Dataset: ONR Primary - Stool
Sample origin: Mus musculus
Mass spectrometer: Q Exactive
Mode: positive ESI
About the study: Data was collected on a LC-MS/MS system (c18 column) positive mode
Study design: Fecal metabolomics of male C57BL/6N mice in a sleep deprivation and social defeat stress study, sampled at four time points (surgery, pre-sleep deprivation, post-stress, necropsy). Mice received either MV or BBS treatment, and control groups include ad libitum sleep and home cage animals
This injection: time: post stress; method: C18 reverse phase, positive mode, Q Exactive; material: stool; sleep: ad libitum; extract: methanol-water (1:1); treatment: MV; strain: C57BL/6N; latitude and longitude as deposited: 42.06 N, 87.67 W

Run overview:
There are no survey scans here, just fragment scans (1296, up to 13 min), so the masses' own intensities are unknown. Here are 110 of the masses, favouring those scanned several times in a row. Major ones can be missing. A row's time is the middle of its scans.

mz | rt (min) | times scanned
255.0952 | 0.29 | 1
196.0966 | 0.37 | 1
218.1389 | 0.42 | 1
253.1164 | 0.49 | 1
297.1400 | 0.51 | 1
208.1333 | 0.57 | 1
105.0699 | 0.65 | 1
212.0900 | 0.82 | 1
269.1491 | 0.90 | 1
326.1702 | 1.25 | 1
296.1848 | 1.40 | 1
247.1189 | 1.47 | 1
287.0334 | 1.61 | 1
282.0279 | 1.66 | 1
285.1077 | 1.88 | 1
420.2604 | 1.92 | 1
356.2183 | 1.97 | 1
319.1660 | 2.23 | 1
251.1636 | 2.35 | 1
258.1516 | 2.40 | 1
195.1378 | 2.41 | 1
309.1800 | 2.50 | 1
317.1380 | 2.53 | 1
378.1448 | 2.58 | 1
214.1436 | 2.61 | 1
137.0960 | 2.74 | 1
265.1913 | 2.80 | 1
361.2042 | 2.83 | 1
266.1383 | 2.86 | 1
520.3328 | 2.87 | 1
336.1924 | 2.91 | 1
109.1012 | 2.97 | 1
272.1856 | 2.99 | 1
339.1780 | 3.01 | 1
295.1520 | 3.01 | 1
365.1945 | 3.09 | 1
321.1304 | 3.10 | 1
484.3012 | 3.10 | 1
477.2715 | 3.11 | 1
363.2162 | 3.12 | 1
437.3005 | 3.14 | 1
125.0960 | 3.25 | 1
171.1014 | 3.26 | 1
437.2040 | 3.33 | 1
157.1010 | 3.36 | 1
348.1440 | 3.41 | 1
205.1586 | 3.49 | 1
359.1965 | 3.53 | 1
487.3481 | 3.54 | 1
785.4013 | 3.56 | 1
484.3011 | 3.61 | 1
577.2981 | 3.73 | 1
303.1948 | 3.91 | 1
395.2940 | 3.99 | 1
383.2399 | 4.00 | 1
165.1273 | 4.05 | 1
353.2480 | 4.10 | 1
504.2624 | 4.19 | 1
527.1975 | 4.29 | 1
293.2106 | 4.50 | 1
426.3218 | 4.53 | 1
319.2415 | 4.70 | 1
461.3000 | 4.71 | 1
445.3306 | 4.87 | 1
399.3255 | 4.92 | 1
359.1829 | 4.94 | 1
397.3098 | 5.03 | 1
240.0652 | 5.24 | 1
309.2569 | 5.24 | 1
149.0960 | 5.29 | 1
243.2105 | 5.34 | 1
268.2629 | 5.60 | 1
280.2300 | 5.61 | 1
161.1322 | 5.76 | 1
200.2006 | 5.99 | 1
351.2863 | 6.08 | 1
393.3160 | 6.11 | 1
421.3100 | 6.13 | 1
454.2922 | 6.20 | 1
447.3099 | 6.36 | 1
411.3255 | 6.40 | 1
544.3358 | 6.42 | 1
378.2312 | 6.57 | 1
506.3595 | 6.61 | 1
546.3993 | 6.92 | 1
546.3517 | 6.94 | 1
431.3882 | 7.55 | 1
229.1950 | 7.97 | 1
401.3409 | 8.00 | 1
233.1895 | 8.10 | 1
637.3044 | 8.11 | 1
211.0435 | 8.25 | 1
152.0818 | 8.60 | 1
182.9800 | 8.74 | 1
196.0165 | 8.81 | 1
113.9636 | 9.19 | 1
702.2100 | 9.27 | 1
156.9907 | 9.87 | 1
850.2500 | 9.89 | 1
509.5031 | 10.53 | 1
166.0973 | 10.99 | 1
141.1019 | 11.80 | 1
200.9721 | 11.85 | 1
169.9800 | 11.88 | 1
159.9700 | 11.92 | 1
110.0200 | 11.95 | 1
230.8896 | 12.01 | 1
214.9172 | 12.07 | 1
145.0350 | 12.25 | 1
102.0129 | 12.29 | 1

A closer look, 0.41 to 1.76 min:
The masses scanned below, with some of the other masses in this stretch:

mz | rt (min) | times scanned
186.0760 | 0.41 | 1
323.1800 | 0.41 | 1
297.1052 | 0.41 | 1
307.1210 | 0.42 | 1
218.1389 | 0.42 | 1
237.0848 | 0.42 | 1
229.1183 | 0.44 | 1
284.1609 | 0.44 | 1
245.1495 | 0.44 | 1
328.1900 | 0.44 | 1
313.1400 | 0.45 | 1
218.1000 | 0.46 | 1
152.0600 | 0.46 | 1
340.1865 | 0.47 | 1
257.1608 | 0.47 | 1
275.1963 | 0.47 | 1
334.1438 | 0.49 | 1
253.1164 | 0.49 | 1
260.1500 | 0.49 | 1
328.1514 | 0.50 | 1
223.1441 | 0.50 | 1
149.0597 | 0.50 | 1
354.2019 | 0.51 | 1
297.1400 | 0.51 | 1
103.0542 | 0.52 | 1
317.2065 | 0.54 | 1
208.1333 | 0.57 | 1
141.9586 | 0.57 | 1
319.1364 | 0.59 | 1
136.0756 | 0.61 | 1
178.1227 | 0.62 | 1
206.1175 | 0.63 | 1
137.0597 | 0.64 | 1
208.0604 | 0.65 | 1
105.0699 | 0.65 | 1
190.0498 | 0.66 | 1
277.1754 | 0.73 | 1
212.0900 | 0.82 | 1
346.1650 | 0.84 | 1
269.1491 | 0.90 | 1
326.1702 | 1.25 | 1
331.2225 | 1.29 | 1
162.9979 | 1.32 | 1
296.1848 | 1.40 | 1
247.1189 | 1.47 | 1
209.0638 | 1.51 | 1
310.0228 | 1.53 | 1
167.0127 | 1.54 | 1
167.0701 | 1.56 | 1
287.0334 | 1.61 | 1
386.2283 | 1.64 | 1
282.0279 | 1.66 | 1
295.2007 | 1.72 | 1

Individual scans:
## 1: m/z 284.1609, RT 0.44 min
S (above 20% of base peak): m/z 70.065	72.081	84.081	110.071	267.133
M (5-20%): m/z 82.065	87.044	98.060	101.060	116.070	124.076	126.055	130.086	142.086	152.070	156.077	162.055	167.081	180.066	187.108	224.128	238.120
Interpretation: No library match. Formula: undetermined. Fragments with one fitting formula: 142.086 C7H12NO2+, 130.086 C6H12NO2+, 126.055 C6H8NO2+, 124.076 C7H10NO+, 116.070 C5H10NO2+, 110.071 C5H8N3+, 101.060 C5H9O2+, 98.060 C5H8NO+, 87.044 C4H7O2+, 84.081 C5H10N+, 82.065 C5H8N+, 72.081 C4H10N+, 70.065 C4H8N+. Possible markers: 110.071 (histidine immonium), 84.081 (lysine or pipecolate immonium), 70.065 (proline immonium).

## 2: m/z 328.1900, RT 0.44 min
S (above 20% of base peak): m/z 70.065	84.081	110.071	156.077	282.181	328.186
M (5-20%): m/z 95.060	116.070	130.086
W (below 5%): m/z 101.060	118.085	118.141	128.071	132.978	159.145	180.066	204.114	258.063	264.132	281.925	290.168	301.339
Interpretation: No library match. Formula: undetermined. Fragments with one fitting formula: 130.086 C6H12NO2+, 128.071 C6H10NO2+, 116.070 C5H10NO2+, 110.071 C5H8N3+, 101.060 C5H9O2+, 95.060 C5H7N2+, 84.081 C5H10N+, 70.065 C4H8N+. Possible markers: 110.071 (histidine immonium), 84.081 (lysine or pipecolate immonium), 70.065 (proline immonium).

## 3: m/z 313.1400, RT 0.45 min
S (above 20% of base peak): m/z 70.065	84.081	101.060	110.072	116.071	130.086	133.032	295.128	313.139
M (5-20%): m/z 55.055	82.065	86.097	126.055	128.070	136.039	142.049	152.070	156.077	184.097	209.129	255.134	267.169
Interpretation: Best ion formula, uncertain: C14H21N2O6+. Estimated probability 0.68.
Annotated peaks: 55.055 = C4H7+; 70.065 = C4H8N+; 82.065 = C5H8N+; 84.081 = C5H10N+; 86.097 = C5H12N+; 101.060 = C5H9O2+; 116.071 = C5H10NO2+ loss of C9H11NO4; 126.055 = C6H8NO2+ loss of C8H13NO4; 128.070 = C6H10NO2+ loss of C8H11NO4; 130.086 = C6H12NO2+ loss of C8H9NO4; 136.039 = C7H6NO2+ loss of C7H15NO4; 142.049 = C6H8NO3+ loss of C8H13NO3; 152.070 = C8H10NO2+ loss of C6H11NO4; 184.097 = C9H14NO3+ loss of C5H7NO3; 209.129 = C11H17N2O2+ loss of C3H4O4; 255.134 = C12H19N2O4+ loss of C2H2O2; 295.128 = C14H19N2O5+ loss of H2O; 313.139 = precursor
Structure candidates for C14H20N2O6 [M+H]+, most likely first: O=C(O)CCC(=O)N1CCCC1C(=O)N1CCCC1C(=O)O (in silico) 0.12; something else 0.88

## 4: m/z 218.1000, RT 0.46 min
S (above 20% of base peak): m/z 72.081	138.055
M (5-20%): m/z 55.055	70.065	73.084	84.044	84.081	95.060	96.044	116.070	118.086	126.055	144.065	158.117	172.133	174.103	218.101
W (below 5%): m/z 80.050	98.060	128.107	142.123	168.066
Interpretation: C9H16NO5+; most likely C9H15NO5 as [M+H]+. No structure assigned. Estimated probability 0.73.
Annotated peaks: 55.055 = C4H7+ loss of C5H9NO5; 70.065 = C4H8N+ loss of C5H8O5; 72.081 = C4H10N+ loss of C5H6O5; 80.050 = C5H6N+ loss of C4H10O5; 84.044 = C4H6NO+ loss of C5H10O4; 84.081 = C5H10N+ loss of C4H6O5; 96.044 = C5H6NO+ loss of C4H10O4; 98.060 = C5H8NO+ loss of C4H8O4; 116.070 = C5H10NO2+ loss of C4H6O3; 118.086 = C5H12NO2+ loss of C4H4O3; 126.055 = C6H8NO2+ loss of C3H8O3; 128.107 = C7H14NO+ loss of C2H2O4; 138.055 = C7H8NO2+; 144.065 = C6H10NO3+ loss of C3H6O2; 168.066 = C8H10NO3+; 218.101 = precursor

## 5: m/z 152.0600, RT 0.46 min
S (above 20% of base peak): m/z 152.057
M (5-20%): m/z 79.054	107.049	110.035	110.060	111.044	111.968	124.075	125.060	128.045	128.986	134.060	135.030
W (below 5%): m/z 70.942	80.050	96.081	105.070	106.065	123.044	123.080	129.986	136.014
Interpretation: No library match. Formula: undetermined. Fragments with one fitting formula: 123.044 C7H7O2+, 107.049 C7H7O+, 106.065 C7H8N+, 80.050 C5H6N+, 79.054 C6H7+.

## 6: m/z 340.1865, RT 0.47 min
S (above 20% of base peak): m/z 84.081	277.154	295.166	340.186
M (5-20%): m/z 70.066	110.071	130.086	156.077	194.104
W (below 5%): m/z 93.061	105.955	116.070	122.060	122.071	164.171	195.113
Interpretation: Best ion formula, uncertain: C16H26N3O5+. Estimated probability 0.83.
Annotated peaks: 70.066 = C4H8N+; 84.081 = C5H10N+; 110.071 = C5H8N3+; 116.070 = C5H10NO2+; 122.060 = C7H8NO+; 122.071 = C6H8N3+; 130.086 = C6H12NO2+; 156.077 = C6H10N3O2+ loss of C10H16O3; 195.113 = C10H15N2O2+ loss of C6H11NO3; 277.154 = C15H21N2O3+ loss of CH5NO2; 295.166 = C15H23N2O4+ loss of CH3NO; 340.186 = precursor

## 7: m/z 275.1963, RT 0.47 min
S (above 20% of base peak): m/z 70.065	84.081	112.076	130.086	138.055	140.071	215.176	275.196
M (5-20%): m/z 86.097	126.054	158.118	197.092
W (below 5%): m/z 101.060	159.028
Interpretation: C13H27N2O4+; most likely C13H26N2O4 as [M+H]+. No structure assigned. Estimated probability 0.87.
Annotated peaks: 70.065 = C4H8N+; 84.081 = C5H10N+ loss of C8H17NO4; 86.097 = C5H12N+ loss of C8H15NO4; 101.060 = C5H9O2+ loss of C8H18N2O2; 112.076 = C6H10NO+ loss of C7H17NO3; 126.054 = C6H8NO2+; 130.086 = C6H12NO2+ loss of C7H15NO2; 138.055 = C7H8NO2+; 140.071 = C7H10NO2+; 158.118 = C8H16NO2+ loss of C5H11NO2; 215.176 = C11H23N2O2+ loss of C2H4O2; 275.196 = precursor

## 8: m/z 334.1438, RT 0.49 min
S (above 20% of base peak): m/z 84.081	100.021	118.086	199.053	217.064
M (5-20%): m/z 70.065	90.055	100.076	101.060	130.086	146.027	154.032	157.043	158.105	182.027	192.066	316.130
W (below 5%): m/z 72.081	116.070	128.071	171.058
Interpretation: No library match. Tentative formulas, best first: C13H24N3O5S+ 0.24. Fragments with one fitting formula: 118.086 C5H12NO2+, 101.060 C5H9O2+, 100.076 C5H10NO+, 90.055 C3H8NO2+, 84.081 C5H10N+, 70.065 C4H8N+. Possible markers: 84.081 (lysine or pipecolate immonium).

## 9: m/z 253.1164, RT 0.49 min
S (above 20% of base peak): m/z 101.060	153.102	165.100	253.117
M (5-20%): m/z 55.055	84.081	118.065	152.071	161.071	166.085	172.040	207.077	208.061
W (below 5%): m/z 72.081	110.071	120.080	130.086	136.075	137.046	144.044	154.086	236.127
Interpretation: Tentatively N,N'-Diacetyl-lysine, CC(=O)NCCCCC(NC(C)=O)C(=O)O (C10H18N2O4, [M+Na]+). Estimated probability 0.58.
Annotated peaks: 55.055 = C4H7+ loss of C6H11N2NaO4; 72.081 = C4H10N+ loss of C6H8NNaO4; 84.081 = C5H10N+ loss of C5H8NNaO4; 101.060 = C5H9O2+ loss of C5H9N2NaO2; 118.065 = C8H8N+; 120.080 = C8H10N+; 130.086 = C6H12NO2+ loss of C4H6NNaO2; 136.075 = C8H10NO+; 144.044 = C9H6NO+; 152.071 = C8H10NO2+; 153.102 = C8H13N2O+ loss of C2H5NaO3; 154.086 = C8H12NO2+ loss of C2H6NNaO2; 161.071 = C9H9N2O+; 165.100 = C7H14N2NaO+ loss of C3H4O3; 166.085 = C7H13NNaO2+ loss of C3H5NO2; 253.117 = precursor
Structure candidates for C10H18N2O4 [M+Na]+, most likely first: N,N'-Diacetyl-lysine, CC(=O)NCCCCC(NC(C)=O)C(=O)O 0.58; something else 0.42

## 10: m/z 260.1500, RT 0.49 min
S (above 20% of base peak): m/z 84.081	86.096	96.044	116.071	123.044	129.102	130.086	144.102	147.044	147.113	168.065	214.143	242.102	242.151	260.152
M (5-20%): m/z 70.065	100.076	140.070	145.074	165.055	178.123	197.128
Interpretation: Best ion formula, uncertain: C12H22NO5+. A better scan would help confirm this. Estimated probability 0.66.
Annotated peaks: 70.065 = C4H8N+ loss of C8H14O5; 84.081 = C5H10N+ loss of C7H12O5; 86.096 = C5H12N+ loss of C7H10O5; 96.044 = C5H6NO+ loss of C7H16O4; 100.076 = C5H10NO+ loss of C7H12O4; 116.071 = C5H10NO2+ loss of C7H12O3; 123.044 = C7H7O2+; 130.086 = C6H12NO2+ loss of C6H10O3; 140.070 = C7H10NO2+ loss of C5H12O3; 144.102 = C7H14NO2+ loss of C5H8O3; 147.044 = C9H7O2+; 165.055 = C9H9O3+; 178.123 = C11H16NO+; 214.143 = C11H20NO3+ loss of CH2O2; 260.152 = precursor

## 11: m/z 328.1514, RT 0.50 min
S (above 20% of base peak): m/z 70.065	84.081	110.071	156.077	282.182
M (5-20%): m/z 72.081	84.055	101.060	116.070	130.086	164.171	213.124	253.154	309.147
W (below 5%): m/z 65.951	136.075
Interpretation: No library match. Tentative formulas, best first: C15H18N7O2+ 0.09. Fragments with one fitting formula: 156.077 C6H10N3O2+, 130.086 C6H12NO2+, 116.070 C5H10NO2+, 110.071 C5H8N3+, 101.060 C5H9O2+, 84.081 C5H10N+, 72.081 C4H10N+, 70.065 C4H8N+. Possible markers: 110.071 (histidine immonium), 84.081 (lysine or pipecolate immonium), 70.065 (proline immonium).

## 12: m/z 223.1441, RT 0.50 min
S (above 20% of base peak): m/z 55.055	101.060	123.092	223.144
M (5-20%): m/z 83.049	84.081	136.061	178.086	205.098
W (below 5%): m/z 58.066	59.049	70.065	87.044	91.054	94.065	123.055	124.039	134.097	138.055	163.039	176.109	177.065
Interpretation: Best ion formula, uncertain: C12H19N2O2+. Estimated probability 0.64.
Annotated peaks: 55.055 = C4H7+ loss of C8H12N2O2; 58.066 = C3H8N+ loss of C9H11NO2; 59.049 = C3H7O+ loss of C9H12N2O; 70.065 = C4H8N+ loss of C8H11NO2; 83.049 = C5H7O+ loss of C7H12N2O; 84.081 = C5H10N+ loss of C7H9NO2; 87.044 = C4H7O2+ loss of C8H12N2; 91.054 = C7H7+ loss of C5H12N2O2; 94.065 = C6H8N+ loss of C6H11NO2; 101.060 = C5H9O2+ loss of C7H10N2; 123.055 = C6H7N2O+ loss of C6H12O; 123.092 = C7H11N2+ loss of C5H8O2; 124.039 = C6H6NO2+ loss of C6H13N; 134.097 = C9H12N+ loss of C3H7NO2; 138.055 = C7H8NO2+ loss of C5H11N; 178.086 = C10H12NO2+ loss of C2H7N; 223.144 = precursor

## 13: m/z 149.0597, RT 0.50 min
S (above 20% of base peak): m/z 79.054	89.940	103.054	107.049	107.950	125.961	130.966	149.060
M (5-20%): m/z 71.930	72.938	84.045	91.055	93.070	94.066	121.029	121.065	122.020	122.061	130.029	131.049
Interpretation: C9H9O2+; most likely C9H8O2 as [M+H]+. No structure assigned. Estimated probability 0.87.
Annotated peaks: 79.054 = C6H7+ loss of C3H2O2; 91.055 = C7H7+ loss of C2H2O2; 93.070 = C7H9+ loss of C2O2; 103.054 = C8H7+ loss of CH2O2; 107.049 = C7H7O+ loss of C2H2O; 121.029 = C7H5O2+ loss of C2H4; 121.065 = C8H9O+ loss of CO; 131.049 = C9H7O+ loss of H2O; 149.060 = precursor

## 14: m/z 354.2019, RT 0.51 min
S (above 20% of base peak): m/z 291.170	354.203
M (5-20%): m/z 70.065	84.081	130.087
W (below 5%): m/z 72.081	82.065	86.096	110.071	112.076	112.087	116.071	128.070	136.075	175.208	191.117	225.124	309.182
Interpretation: Best ion formula, uncertain: C17H28N3O5+. Another ion of the same compound would help confirm this. Estimated probability 0.65.
Annotated peaks: 70.065 = C4H8N+; 72.081 = C4H10N+; 82.065 = C5H8N+; 84.081 = C5H10N+; 86.096 = C5H12N+; 110.071 = C5H8N3+; 112.076 = C6H10NO+; 112.087 = C5H10N3+; 116.071 = C5H10NO2+; 128.070 = C6H10NO2+; 130.087 = C6H12NO2+; 191.117 = C11H15N2O+ loss of C6H13NO4; 225.124 = C11H17N2O3+ loss of C6H11NO2; 291.170 = C16H23N2O3+ loss of CH5NO2; 309.182 = C16H25N2O4+ loss of CH3NO; 354.203 = precursor

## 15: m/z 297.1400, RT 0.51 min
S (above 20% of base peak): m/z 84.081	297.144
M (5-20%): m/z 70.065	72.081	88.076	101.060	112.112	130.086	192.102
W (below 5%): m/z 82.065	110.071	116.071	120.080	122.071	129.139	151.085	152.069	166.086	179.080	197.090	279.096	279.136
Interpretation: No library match. Formula: undetermined. Fragments with one fitting formula: 130.086 C6H12NO2+, 129.139 C7H17N2+, 120.080 C8H10N+, 116.071 C5H10NO2+, 112.112 C7H14N+, 110.071 C5H8N3+, 101.060 C5H9O2+, 88.076 C4H10NO+, 84.081 C5H10N+, 82.065 C5H8N+, 72.081 C4H10N+, 70.065 C4H8N+. Possible markers: 120.080 (phenylalanine immonium), 110.071 (histidine immonium), 84.081 (lysine or pipecolate immonium).

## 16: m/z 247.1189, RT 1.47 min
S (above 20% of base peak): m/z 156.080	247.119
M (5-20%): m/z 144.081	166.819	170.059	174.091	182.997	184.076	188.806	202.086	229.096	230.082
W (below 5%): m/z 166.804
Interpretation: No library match. Tentative formulas, best first: C12H15N4O2+ 0.74. Under C12H15N4O2+: peaks explained: 174.091 C11H12NO+, 170.059 C11H8NO+, 156.080 C11H10N+, 144.081 C10H10N+.

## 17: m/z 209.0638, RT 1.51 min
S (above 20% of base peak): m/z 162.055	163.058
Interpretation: C10H10NO4+; most likely C10H9NO4 as [M+H]+. No structure assigned. What was isolated is the M+1 isotope of that ion. Estimated probability 0.85.

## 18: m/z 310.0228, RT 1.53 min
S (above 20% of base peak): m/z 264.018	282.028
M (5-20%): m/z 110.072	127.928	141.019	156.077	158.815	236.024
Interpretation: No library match. Formula: undetermined. Mass differences fit CO to 282.028, CH2O2 to 264.018.

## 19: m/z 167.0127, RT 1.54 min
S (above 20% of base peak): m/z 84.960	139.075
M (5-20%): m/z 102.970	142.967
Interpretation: Probably not a sample metabolite as such: calcium adduct ion, CaC5H7N2O2+. Estimated probability 0.71.

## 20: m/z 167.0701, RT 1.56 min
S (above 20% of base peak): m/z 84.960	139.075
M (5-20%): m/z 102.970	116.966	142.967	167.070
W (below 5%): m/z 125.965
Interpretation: Best ion formula, uncertain: C9H11O3+. Much of the strong signal is not assigned to this ion.

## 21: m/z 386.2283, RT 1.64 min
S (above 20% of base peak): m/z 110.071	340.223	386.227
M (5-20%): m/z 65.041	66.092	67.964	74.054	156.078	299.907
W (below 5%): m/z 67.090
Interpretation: Best ion formula, uncertain: C18H32N3O6+. Estimated probability 0.62.
Annotated peaks: 110.071 = C5H8N3+; 340.223 = C17H30N3O4+ loss of CH2O2; 386.227 = precursor

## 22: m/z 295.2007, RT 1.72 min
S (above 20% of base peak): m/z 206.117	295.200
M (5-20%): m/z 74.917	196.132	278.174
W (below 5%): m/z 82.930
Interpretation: The ion is C16H27N2O3+. A better scan would help confirm this. Estimated probability 0.95.
Annotated peaks: 196.132 = C11H18NO2+ loss of C5H9NO; 206.117 = C12H16NO2+ loss of C4H11NO; 278.174 = C16H24NO3+ loss of NH3; 295.200 = precursor

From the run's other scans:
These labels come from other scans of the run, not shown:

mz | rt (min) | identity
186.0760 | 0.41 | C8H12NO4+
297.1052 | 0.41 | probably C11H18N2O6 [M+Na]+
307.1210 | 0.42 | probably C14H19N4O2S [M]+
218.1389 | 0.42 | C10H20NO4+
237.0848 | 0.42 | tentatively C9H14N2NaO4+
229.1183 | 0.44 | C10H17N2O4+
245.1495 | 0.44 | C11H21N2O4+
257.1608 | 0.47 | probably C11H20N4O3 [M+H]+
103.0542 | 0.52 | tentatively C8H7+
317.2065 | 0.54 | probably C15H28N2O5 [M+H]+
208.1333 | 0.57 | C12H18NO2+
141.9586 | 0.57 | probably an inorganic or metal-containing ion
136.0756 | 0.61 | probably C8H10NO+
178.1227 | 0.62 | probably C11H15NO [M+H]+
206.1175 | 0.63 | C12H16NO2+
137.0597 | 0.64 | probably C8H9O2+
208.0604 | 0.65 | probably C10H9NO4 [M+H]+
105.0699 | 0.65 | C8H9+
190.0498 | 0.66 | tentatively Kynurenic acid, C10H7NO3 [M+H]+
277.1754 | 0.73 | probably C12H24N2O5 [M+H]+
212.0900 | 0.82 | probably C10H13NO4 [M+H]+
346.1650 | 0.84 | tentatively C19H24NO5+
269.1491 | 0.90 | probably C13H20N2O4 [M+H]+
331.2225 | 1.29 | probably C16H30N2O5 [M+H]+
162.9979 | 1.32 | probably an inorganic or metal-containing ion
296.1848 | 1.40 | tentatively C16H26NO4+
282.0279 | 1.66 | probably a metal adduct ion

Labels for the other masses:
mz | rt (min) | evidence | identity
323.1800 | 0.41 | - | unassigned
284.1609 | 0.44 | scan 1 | unassigned
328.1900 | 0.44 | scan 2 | unassigned
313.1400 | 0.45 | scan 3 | tentatively C14H21N2O6+
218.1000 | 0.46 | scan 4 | probably C9H15NO5 [M+H]+
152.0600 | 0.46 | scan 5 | unassigned
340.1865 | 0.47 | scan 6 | tentatively C16H26N3O5+
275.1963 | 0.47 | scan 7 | probably C13H26N2O4 [M+H]+
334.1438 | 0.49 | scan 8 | unassigned
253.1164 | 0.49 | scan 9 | tentatively N,N'-Diacetyl-lysine, C10H18N2O4 [M+Na]+
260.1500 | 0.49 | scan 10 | tentatively C12H22NO5+
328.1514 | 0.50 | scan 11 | unassigned
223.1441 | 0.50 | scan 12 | tentatively C12H19N2O2+
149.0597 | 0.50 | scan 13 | probably C9H8O2 [M+H]+
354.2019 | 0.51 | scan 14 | tentatively C17H28N3O5+
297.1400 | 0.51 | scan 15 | unassigned
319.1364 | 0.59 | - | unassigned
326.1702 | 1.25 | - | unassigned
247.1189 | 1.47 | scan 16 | unassigned
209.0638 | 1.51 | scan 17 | perhaps an isotope peak of C10H10NO4+
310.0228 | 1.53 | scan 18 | unassigned
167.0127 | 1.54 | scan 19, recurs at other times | probably a calcium adduct ion (perhaps background, or a peak's tail)
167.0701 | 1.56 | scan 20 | tentatively C9H11O3+ (the spectrum may be mixed)
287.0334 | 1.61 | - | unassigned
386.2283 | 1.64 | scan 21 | tentatively C18H32N3O6+
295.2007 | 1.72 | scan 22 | probably C16H27N2O3+